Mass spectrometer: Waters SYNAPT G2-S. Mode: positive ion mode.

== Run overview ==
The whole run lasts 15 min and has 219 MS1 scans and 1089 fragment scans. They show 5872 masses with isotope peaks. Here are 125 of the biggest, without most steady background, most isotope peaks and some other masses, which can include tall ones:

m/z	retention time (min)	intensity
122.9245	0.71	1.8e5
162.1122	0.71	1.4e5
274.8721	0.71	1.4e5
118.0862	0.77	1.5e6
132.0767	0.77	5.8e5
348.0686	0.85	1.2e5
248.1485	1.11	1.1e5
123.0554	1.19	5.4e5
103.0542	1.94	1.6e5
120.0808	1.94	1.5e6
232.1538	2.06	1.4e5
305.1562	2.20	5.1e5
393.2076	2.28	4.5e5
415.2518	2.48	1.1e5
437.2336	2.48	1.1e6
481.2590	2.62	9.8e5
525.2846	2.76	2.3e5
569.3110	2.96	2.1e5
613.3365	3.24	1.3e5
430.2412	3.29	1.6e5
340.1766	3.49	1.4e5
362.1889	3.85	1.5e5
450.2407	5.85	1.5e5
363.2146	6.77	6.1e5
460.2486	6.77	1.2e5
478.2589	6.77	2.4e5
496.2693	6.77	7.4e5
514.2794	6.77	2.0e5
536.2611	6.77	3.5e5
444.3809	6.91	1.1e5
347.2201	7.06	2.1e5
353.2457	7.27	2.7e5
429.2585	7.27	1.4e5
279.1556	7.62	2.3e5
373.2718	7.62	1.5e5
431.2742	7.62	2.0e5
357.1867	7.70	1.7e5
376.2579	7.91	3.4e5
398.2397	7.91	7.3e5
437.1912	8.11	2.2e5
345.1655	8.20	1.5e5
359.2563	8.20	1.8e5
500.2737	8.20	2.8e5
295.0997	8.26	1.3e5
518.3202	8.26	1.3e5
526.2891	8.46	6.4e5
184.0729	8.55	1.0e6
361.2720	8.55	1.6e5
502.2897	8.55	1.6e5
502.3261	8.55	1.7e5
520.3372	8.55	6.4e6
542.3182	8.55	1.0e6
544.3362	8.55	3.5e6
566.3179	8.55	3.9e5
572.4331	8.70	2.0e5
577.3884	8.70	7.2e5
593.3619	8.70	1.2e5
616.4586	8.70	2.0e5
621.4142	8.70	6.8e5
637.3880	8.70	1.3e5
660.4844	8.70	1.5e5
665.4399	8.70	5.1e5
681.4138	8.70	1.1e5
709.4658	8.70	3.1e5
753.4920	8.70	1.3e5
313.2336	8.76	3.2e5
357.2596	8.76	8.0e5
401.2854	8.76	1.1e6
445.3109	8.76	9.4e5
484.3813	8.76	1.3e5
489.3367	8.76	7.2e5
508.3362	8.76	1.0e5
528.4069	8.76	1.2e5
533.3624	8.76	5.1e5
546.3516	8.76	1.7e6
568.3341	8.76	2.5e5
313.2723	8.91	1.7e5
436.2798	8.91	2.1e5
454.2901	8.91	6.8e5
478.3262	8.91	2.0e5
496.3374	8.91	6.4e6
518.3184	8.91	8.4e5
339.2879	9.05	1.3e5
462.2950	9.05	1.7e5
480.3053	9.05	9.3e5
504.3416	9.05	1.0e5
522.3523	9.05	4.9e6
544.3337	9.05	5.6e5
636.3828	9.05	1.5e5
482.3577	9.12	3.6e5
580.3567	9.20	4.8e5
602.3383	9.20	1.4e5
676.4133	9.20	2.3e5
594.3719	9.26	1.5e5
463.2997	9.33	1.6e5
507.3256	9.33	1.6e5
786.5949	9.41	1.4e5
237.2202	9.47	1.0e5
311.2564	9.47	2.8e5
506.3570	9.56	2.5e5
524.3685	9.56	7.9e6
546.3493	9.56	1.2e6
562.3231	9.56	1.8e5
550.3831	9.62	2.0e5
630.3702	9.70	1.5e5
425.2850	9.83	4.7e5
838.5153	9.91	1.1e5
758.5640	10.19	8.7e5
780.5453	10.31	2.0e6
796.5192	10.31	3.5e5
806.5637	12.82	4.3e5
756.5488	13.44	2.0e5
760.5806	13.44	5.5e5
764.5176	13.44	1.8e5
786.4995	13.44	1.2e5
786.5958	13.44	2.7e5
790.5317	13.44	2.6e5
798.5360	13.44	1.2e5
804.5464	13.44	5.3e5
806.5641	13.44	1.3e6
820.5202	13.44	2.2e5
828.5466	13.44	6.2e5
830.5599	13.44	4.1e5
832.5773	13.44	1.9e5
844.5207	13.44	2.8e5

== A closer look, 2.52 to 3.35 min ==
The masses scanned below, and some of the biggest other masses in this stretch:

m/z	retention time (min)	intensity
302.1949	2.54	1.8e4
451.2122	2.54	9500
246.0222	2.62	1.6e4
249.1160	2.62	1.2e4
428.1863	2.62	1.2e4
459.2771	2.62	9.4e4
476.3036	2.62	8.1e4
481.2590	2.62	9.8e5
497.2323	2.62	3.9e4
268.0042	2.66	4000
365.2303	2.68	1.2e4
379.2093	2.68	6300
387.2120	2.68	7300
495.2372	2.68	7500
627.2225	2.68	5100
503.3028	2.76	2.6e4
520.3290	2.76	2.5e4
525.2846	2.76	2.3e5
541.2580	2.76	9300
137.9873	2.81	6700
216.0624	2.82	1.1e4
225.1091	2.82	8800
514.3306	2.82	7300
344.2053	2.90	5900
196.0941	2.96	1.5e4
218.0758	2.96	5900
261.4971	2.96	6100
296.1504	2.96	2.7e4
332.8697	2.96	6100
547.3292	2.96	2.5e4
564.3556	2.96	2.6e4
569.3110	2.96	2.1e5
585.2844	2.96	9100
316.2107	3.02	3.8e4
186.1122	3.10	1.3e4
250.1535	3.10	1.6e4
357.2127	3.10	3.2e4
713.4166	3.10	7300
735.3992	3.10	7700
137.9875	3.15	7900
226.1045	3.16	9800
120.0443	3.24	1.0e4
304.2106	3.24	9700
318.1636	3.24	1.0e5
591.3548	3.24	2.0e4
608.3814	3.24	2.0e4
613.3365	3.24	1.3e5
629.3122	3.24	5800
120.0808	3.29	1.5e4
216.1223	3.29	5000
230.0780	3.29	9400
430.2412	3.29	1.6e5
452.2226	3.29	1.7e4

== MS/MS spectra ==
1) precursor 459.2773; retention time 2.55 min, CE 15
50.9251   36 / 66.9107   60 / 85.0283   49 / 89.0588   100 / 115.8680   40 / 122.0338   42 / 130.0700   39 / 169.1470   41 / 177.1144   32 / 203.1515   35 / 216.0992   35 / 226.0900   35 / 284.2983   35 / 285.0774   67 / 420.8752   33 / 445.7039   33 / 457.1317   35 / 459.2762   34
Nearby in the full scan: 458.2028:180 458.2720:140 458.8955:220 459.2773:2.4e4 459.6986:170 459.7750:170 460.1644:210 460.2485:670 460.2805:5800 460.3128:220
Tentative composition C20H43O11+. This ion alone may not settle the call. Much of the strong signal is not assigned to this ion.

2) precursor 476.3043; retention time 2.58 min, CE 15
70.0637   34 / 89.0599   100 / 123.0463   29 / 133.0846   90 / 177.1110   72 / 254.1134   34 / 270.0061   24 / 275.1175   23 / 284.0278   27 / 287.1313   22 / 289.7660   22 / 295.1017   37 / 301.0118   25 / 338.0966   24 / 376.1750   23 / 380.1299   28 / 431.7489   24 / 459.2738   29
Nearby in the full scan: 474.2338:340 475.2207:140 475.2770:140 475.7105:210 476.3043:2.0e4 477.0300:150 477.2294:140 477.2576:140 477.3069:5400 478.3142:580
Comes out with scan 1, and together they fit one molecule, C20H42O11, as [M+H]+ there and [M+NH4]+ here. [M+NH4]+ of C20H42O11, probably decaethylene glycol, OCCOCCOCCOCCOCCOCCOCCOCCOCCOCCO. Much of the strong signal is not assigned to this ion.

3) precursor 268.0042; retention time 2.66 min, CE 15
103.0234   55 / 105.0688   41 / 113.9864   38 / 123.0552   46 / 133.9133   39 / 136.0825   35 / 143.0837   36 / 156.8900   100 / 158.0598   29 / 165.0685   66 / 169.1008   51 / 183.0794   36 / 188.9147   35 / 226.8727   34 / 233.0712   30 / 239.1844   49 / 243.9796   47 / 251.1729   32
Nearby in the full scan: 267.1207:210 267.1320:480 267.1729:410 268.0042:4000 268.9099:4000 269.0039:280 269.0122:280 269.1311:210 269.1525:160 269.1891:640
No confident formula. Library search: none.

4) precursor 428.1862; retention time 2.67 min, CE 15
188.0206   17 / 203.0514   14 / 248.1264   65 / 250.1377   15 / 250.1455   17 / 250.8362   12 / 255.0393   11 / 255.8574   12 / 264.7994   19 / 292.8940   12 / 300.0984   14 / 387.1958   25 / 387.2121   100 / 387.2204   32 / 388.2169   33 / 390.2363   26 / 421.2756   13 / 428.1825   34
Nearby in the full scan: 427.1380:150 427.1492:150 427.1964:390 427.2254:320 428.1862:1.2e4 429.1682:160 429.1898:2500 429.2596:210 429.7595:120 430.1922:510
Precursor loses C6H12O6 to 248.1264. No confident formula. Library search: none.

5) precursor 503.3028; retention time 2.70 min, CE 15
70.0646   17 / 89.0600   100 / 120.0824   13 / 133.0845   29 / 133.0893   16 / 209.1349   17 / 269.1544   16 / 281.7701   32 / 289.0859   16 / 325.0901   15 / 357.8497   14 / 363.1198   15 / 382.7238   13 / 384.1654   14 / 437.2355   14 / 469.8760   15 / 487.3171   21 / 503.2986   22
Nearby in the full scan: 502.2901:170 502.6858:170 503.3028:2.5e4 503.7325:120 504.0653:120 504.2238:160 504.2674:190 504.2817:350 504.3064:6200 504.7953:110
No confident formula. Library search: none.

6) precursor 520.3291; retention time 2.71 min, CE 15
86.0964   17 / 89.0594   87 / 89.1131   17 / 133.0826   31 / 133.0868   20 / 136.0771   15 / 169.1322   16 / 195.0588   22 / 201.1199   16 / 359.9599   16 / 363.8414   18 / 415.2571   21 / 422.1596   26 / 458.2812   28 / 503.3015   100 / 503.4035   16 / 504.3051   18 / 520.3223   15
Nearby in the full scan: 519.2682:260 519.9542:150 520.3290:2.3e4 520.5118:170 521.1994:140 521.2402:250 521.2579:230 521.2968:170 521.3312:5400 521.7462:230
Tentative composition C22H50NO12+.

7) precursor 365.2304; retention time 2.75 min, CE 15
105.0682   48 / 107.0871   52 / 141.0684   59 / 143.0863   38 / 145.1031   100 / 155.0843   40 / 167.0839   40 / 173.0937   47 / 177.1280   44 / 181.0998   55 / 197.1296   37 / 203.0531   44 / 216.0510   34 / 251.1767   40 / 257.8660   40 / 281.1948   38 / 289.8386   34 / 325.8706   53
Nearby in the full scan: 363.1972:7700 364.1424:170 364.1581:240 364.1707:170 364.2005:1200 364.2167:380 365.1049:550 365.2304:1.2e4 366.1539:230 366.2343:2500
No confident formula. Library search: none.

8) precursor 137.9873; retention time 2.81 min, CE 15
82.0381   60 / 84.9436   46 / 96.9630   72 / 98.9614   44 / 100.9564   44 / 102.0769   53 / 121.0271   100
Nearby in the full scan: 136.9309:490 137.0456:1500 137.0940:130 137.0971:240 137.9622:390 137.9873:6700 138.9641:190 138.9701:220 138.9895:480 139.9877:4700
Likely inorganic or metal-containing ion. This scan alone may not settle the call. Estimated probability 0.78.

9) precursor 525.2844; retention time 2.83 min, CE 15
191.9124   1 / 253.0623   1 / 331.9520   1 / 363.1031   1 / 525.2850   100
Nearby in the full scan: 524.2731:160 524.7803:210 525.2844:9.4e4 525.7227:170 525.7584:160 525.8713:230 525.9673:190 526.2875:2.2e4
Appears at about the same time as scan 6, and the two masses fit one molecule, C22H46O12, as [M+NH4]+ there and [M+Na]+ here. So this ion is probably C22H46NaO12+.

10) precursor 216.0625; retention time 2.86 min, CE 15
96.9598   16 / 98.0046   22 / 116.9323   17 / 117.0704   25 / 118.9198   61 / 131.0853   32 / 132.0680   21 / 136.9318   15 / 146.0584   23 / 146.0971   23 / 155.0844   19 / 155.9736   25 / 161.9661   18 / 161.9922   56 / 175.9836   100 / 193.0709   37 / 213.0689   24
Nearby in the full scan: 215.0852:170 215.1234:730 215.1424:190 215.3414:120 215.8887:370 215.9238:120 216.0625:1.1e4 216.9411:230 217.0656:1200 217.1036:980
No confident formula. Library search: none.

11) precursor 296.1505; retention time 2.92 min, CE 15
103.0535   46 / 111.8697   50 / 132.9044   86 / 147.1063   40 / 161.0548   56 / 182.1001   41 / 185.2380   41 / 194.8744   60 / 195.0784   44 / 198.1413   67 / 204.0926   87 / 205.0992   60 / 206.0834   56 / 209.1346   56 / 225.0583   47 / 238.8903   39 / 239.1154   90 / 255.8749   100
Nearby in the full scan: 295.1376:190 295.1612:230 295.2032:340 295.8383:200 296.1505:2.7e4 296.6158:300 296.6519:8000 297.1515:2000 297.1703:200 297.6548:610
No confident formula. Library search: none.

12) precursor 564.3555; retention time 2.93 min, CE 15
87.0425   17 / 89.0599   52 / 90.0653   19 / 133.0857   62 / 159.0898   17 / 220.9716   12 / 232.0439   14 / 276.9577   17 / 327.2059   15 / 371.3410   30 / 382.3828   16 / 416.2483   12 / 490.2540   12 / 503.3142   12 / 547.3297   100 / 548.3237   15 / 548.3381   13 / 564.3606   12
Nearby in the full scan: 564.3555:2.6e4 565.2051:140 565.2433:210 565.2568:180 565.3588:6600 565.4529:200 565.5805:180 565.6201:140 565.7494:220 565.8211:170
Tentative composition C24H54NO13+.

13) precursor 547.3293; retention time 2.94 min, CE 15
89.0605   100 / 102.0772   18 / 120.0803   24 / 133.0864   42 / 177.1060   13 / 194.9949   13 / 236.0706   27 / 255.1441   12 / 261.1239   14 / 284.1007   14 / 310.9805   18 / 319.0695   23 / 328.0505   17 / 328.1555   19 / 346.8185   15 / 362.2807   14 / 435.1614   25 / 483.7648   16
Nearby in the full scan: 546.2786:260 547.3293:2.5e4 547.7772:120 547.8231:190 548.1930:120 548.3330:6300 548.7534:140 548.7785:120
Comes out with scan 12, and together they fit one molecule, C24H50O13, as [M+NH4]+ there and [M+H]+ here. Going by this scan only: No confident formula. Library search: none.

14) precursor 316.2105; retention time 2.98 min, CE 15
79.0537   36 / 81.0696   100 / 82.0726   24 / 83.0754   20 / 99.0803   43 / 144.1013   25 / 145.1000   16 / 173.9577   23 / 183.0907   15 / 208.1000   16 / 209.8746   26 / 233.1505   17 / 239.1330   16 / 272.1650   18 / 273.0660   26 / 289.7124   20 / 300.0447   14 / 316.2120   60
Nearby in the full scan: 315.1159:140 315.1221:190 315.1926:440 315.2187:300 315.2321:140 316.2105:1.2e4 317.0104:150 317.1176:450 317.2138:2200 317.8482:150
Ranked ion formulas (unconfirmed): C16H30NO5+, score 0.22. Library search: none.

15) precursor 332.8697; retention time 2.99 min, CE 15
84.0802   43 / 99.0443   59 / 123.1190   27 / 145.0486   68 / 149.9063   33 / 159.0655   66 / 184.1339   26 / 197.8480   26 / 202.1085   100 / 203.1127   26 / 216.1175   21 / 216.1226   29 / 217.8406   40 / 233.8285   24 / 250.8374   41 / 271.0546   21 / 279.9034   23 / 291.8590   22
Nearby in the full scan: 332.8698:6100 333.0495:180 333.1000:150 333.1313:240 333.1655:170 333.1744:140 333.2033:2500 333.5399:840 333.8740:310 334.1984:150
No confident formula. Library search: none. The spectrum may be mixed.

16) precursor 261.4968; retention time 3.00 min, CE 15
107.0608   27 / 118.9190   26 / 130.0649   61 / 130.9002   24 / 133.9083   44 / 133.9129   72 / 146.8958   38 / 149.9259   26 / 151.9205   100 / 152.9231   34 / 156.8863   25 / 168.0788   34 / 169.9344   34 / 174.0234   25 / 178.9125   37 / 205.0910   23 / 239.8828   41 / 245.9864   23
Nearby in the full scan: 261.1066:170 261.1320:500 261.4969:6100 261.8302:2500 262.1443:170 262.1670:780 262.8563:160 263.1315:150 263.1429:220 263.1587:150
No confident formula. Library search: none. The spectrum may be mixed.

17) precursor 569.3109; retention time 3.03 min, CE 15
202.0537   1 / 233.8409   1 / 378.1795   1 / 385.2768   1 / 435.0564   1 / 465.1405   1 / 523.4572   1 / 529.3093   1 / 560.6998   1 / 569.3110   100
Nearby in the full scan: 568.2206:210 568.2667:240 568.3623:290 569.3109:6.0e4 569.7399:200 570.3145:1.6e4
Elutes with scan 12, and the two masses fit one molecule, C24H50O13, as [M+NH4]+ there and [M+Na]+ here. So this ion is probably C24H50NaO13+.

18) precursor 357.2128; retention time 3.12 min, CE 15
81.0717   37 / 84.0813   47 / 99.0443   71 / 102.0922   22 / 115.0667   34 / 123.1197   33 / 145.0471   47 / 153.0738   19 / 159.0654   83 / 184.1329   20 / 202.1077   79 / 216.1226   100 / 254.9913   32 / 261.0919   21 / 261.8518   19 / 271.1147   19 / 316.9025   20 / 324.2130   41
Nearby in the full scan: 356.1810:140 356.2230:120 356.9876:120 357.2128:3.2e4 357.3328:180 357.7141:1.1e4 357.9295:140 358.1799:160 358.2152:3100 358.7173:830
No confident formula. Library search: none.

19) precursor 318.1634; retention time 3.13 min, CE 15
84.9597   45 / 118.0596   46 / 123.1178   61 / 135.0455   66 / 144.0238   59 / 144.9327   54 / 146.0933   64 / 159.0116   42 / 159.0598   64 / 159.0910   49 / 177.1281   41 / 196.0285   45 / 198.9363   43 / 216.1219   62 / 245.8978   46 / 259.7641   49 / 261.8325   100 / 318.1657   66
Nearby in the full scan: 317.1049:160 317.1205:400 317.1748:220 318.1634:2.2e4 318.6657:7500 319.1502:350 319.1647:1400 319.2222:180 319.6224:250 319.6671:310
No confident formula. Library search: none.

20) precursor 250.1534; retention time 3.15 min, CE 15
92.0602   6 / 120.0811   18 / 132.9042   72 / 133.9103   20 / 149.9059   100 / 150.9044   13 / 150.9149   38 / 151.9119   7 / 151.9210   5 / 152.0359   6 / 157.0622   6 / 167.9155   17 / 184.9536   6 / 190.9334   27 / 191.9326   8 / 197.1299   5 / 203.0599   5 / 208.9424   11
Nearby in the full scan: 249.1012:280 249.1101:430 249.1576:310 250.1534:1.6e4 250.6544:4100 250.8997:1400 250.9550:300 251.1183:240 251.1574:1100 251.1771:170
Likely inorganic or metal-containing ion. This scan alone may not settle the call. Estimated probability 0.78.

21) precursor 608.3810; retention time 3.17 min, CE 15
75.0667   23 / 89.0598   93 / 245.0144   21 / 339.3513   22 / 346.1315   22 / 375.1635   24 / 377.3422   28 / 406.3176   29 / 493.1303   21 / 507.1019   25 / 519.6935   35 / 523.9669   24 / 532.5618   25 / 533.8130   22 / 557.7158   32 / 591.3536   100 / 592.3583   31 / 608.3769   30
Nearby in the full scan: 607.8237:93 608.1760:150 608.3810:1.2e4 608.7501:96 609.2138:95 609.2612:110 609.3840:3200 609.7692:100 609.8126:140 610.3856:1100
Tentative composition C26H58NO14+. This scan alone may not settle the call. Much of the strong signal is not assigned to this ion.

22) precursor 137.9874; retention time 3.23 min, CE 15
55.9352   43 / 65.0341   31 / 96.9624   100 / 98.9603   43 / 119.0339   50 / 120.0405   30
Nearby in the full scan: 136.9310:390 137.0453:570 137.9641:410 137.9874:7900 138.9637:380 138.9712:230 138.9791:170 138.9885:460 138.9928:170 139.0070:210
Likely inorganic or metal-containing ion. This scan alone may not settle the call. Estimated probability 0.78.

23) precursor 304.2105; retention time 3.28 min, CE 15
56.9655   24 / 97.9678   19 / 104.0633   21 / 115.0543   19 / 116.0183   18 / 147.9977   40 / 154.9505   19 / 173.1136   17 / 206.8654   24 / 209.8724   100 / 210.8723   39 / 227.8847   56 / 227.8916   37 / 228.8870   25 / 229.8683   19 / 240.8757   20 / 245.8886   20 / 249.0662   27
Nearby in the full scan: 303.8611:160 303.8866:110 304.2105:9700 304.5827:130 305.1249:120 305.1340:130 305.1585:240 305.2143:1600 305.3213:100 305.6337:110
No confident formula. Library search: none.

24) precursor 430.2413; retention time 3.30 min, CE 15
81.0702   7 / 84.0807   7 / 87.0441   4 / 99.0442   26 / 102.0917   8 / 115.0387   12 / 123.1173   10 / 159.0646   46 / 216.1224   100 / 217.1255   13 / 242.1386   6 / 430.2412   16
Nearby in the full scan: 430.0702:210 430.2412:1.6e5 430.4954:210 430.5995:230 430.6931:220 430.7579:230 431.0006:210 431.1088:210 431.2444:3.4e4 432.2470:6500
[M+H]+ of C21H35NO8, probably COC(=O)CCC(=O)OCCN1C(C)(C)CC(OC(=O)CCC(=O)OC)CC1(C)C. Estimated probability 0.78. Likely class: Carboxylic acids and derivatives.
Peaks:
- 81.0702 C6H9+
- 84.0807 C5H10N+ tetrahydropyridinium (piperidine type)
- 87.0441 C4H7O2+
- 99.0442 C5H7O2+
- 102.0917 C5H12NO+
- 115.0387 C5H7O3+
- 123.1173 C9H15+
- 159.0646 C7H11O4+
- 216.1224 C10H18NO4+
- 242.1386 C12H20NO4+
- 430.2412 C21H36NO8+ (precursor)
Chance of each structure for C21H35NO8 [M+H]+:
- COC(=O)CCC(=O)OCCN1C(C)(C)CC(OC(=O)CCC(=O)OC)CC1(C)C, p=0.78
- none of these, p=0.22

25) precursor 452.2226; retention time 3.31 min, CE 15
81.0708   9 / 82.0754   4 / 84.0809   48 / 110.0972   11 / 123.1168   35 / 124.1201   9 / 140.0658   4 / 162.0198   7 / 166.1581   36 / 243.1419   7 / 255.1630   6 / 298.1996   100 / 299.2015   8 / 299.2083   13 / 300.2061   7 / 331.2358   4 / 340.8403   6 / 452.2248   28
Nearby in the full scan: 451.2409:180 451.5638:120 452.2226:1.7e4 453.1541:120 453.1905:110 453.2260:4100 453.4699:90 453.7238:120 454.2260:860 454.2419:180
Comes out with scan 24, and together they fit one molecule, C21H35NO8, as [M+H]+ there and [M+Na]+ here. The ion is then C21H35NNaO8+.
Peaks:
- 81.0708 C6H9+
- 84.0809 C5H10N+
- 110.0972 C7H12N+
- 123.1168 C9H15+
- 166.1581 C11H20N+
- 452.2248 C21H35NNaO8+ (precursor)
Chance of each structure for C21H35NO8 [M+Na]+:
- COC(=O)CCC(=O)OCCN1C(C)(C)CC(OC(=O)CCC(=O)OC)CC1(C)C, p=0.52
- none of these, p=0.48

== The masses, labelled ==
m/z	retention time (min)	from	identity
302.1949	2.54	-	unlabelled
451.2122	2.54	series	likely a PEG-type polymer or detergent, in a series with steps of C2H4O
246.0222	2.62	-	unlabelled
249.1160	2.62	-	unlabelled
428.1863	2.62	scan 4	unlabelled
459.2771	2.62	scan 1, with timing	probably [M+H]+ of the molecule that gives 476.3036 (likely decaethylene glycol), usually a lab contaminant
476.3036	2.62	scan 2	likely decaethylene glycol, C20H42O11 [M+NH4]+ (the spectrum may be mixed), usually a lab contaminant
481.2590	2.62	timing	probably [M+Na]+ of the molecule that gives 476.3036 (likely decaethylene glycol), usually a lab contaminant
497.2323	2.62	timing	probably [M+K]+ of the molecule that gives 476.3036 (likely decaethylene glycol), usually a lab contaminant
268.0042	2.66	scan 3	unlabelled
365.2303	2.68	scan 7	unlabelled
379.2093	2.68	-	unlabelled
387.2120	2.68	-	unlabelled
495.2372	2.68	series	likely a PEG-type polymer or detergent, in a series with steps of C2H4O
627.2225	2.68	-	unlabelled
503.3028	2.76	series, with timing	probably [M+H]+ of the molecule that gives 525.2846 (tentatively C22H46O12), in a PEG-type series, so probably a contaminant
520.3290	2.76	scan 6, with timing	probably [M+NH4]+ of the molecule that gives 525.2846 (tentatively C22H46O12), in a PEG-type series, so probably a contaminant
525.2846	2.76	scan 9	tentatively C22H46NaO12+, which with 503.3028, 520.3290 and 541.2580 fits [M+Na]+ of C22H46O12, in a PEG-type series, so probably a contaminant
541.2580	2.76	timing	probably [M+K]+ of the molecule that gives 525.2846 (tentatively C22H46O12), in a PEG-type series, so probably a contaminant
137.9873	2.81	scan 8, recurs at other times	probably an inorganic or metal-containing ion (perhaps background, or a peak's tail)
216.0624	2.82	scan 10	unlabelled
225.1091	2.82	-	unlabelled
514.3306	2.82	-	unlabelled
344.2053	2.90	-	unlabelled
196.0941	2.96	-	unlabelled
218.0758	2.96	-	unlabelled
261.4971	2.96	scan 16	unlabelled
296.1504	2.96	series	likely a PEG-type polymer or detergent, in a series with steps of C2H4O
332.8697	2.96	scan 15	unlabelled
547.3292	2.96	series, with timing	probably [M+H]+ of the molecule that gives 569.3110 (tentatively C24H50O13), in a PEG-type series, so probably a contaminant
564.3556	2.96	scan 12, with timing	probably [M+NH4]+ of the molecule that gives 569.3110 (tentatively C24H50O13), in a PEG-type series, so probably a contaminant
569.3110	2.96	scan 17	tentatively C24H50NaO13+, which with 547.3292, 564.3556 and 585.2844 fits [M+Na]+ of C24H50O13, in a PEG-type series, so probably a contaminant
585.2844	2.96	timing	probably [M+K]+ of the molecule that gives 569.3110 (tentatively C24H50O13), in a PEG-type series, so probably a contaminant
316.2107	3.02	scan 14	unlabelled
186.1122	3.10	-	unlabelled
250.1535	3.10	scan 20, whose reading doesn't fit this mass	unlabelled
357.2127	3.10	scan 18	unlabelled
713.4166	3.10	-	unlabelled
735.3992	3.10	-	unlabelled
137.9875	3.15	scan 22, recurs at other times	probably an inorganic or metal-containing ion (perhaps background, or a peak's tail)
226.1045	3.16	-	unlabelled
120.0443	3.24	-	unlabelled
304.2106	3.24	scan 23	unlabelled
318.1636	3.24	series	likely a PEG-type polymer or detergent, in a series with steps of C2H4O
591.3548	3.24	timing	probably [M+H]+ of the molecule that gives 608.3814 (tentatively C26H54O14), in a PEG-type series, so probably a contaminant
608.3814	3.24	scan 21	tentatively C26H58NO14+ (the spectrum may be mixed), which with 591.3548, 613.3365 and 629.3122 fits [M+NH4]+ of C26H54O14, in a PEG-type series, so probably a contaminant
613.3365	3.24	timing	probably [M+Na]+ of the molecule that gives 608.3814 (tentatively C26H54O14), in a PEG-type series, so probably a contaminant
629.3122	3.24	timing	probably [M+K]+ of the molecule that gives 608.3814 (tentatively C26H54O14), in a PEG-type series, so probably a contaminant
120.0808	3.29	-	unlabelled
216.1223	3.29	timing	probably an in-source fragment of the molecule that gives 430.2412 (C21H35NO8), usually a lab contaminant
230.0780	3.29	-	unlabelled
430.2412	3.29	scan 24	likely COC(=O)CCC(=O)OCCN1C(C)(C)CC(OC(=O)CCC(=O)OC)CC1(C)C, C21H35NO8 [M+H]+, usually a lab contaminant
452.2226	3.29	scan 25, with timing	probably [M+Na]+ of the molecule that gives 430.2412 (C21H35NO8), usually a lab contaminant

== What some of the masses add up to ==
- At 2.62 min, 4 masses probably come from one molecule, likely decaethylene glycol (C20H42O11), usually a lab contaminant: 476.3036 [M+NH4]+, 459.2771 [M+H]+, 481.2590 [M+Na]+ and 497.2323 [M+K]+.
- At 2.76 min, 4 masses probably come from one molecule, C22H46O12, in a PEG-type series, so probably a contaminant: 525.2846 [M+Na]+, 503.3028 [M+H]+, 520.3290 [M+NH4]+ and 541.2580 [M+K]+.
- At 2.96 min, 4 masses probably come from one molecule, C24H50O13, in a PEG-type series, so probably a contaminant: 569.3110 [M+Na]+, 547.3292 [M+H]+, 564.3556 [M+NH4]+ and 585.2844 [M+K]+.
- At 3.24 min, 4 masses probably come from one molecule, C26H54O14, in a PEG-type series, so probably a contaminant: 608.3814 [M+NH4]+, 591.3548 [M+H]+, 613.3365 [M+Na]+ and 629.3122 [M+K]+.
- At 3.29 min, 3 masses probably come from one molecule, likely COC(=O)CCC(=O)OCCN1C(C)(C)CC(OC(=O)CCC(=O)OC)CC1(C)C (C21H35NO8), usually a lab contaminant: 430.2412 [M+H]+, 452.2226 [M+Na]+ and 216.1223 fragment.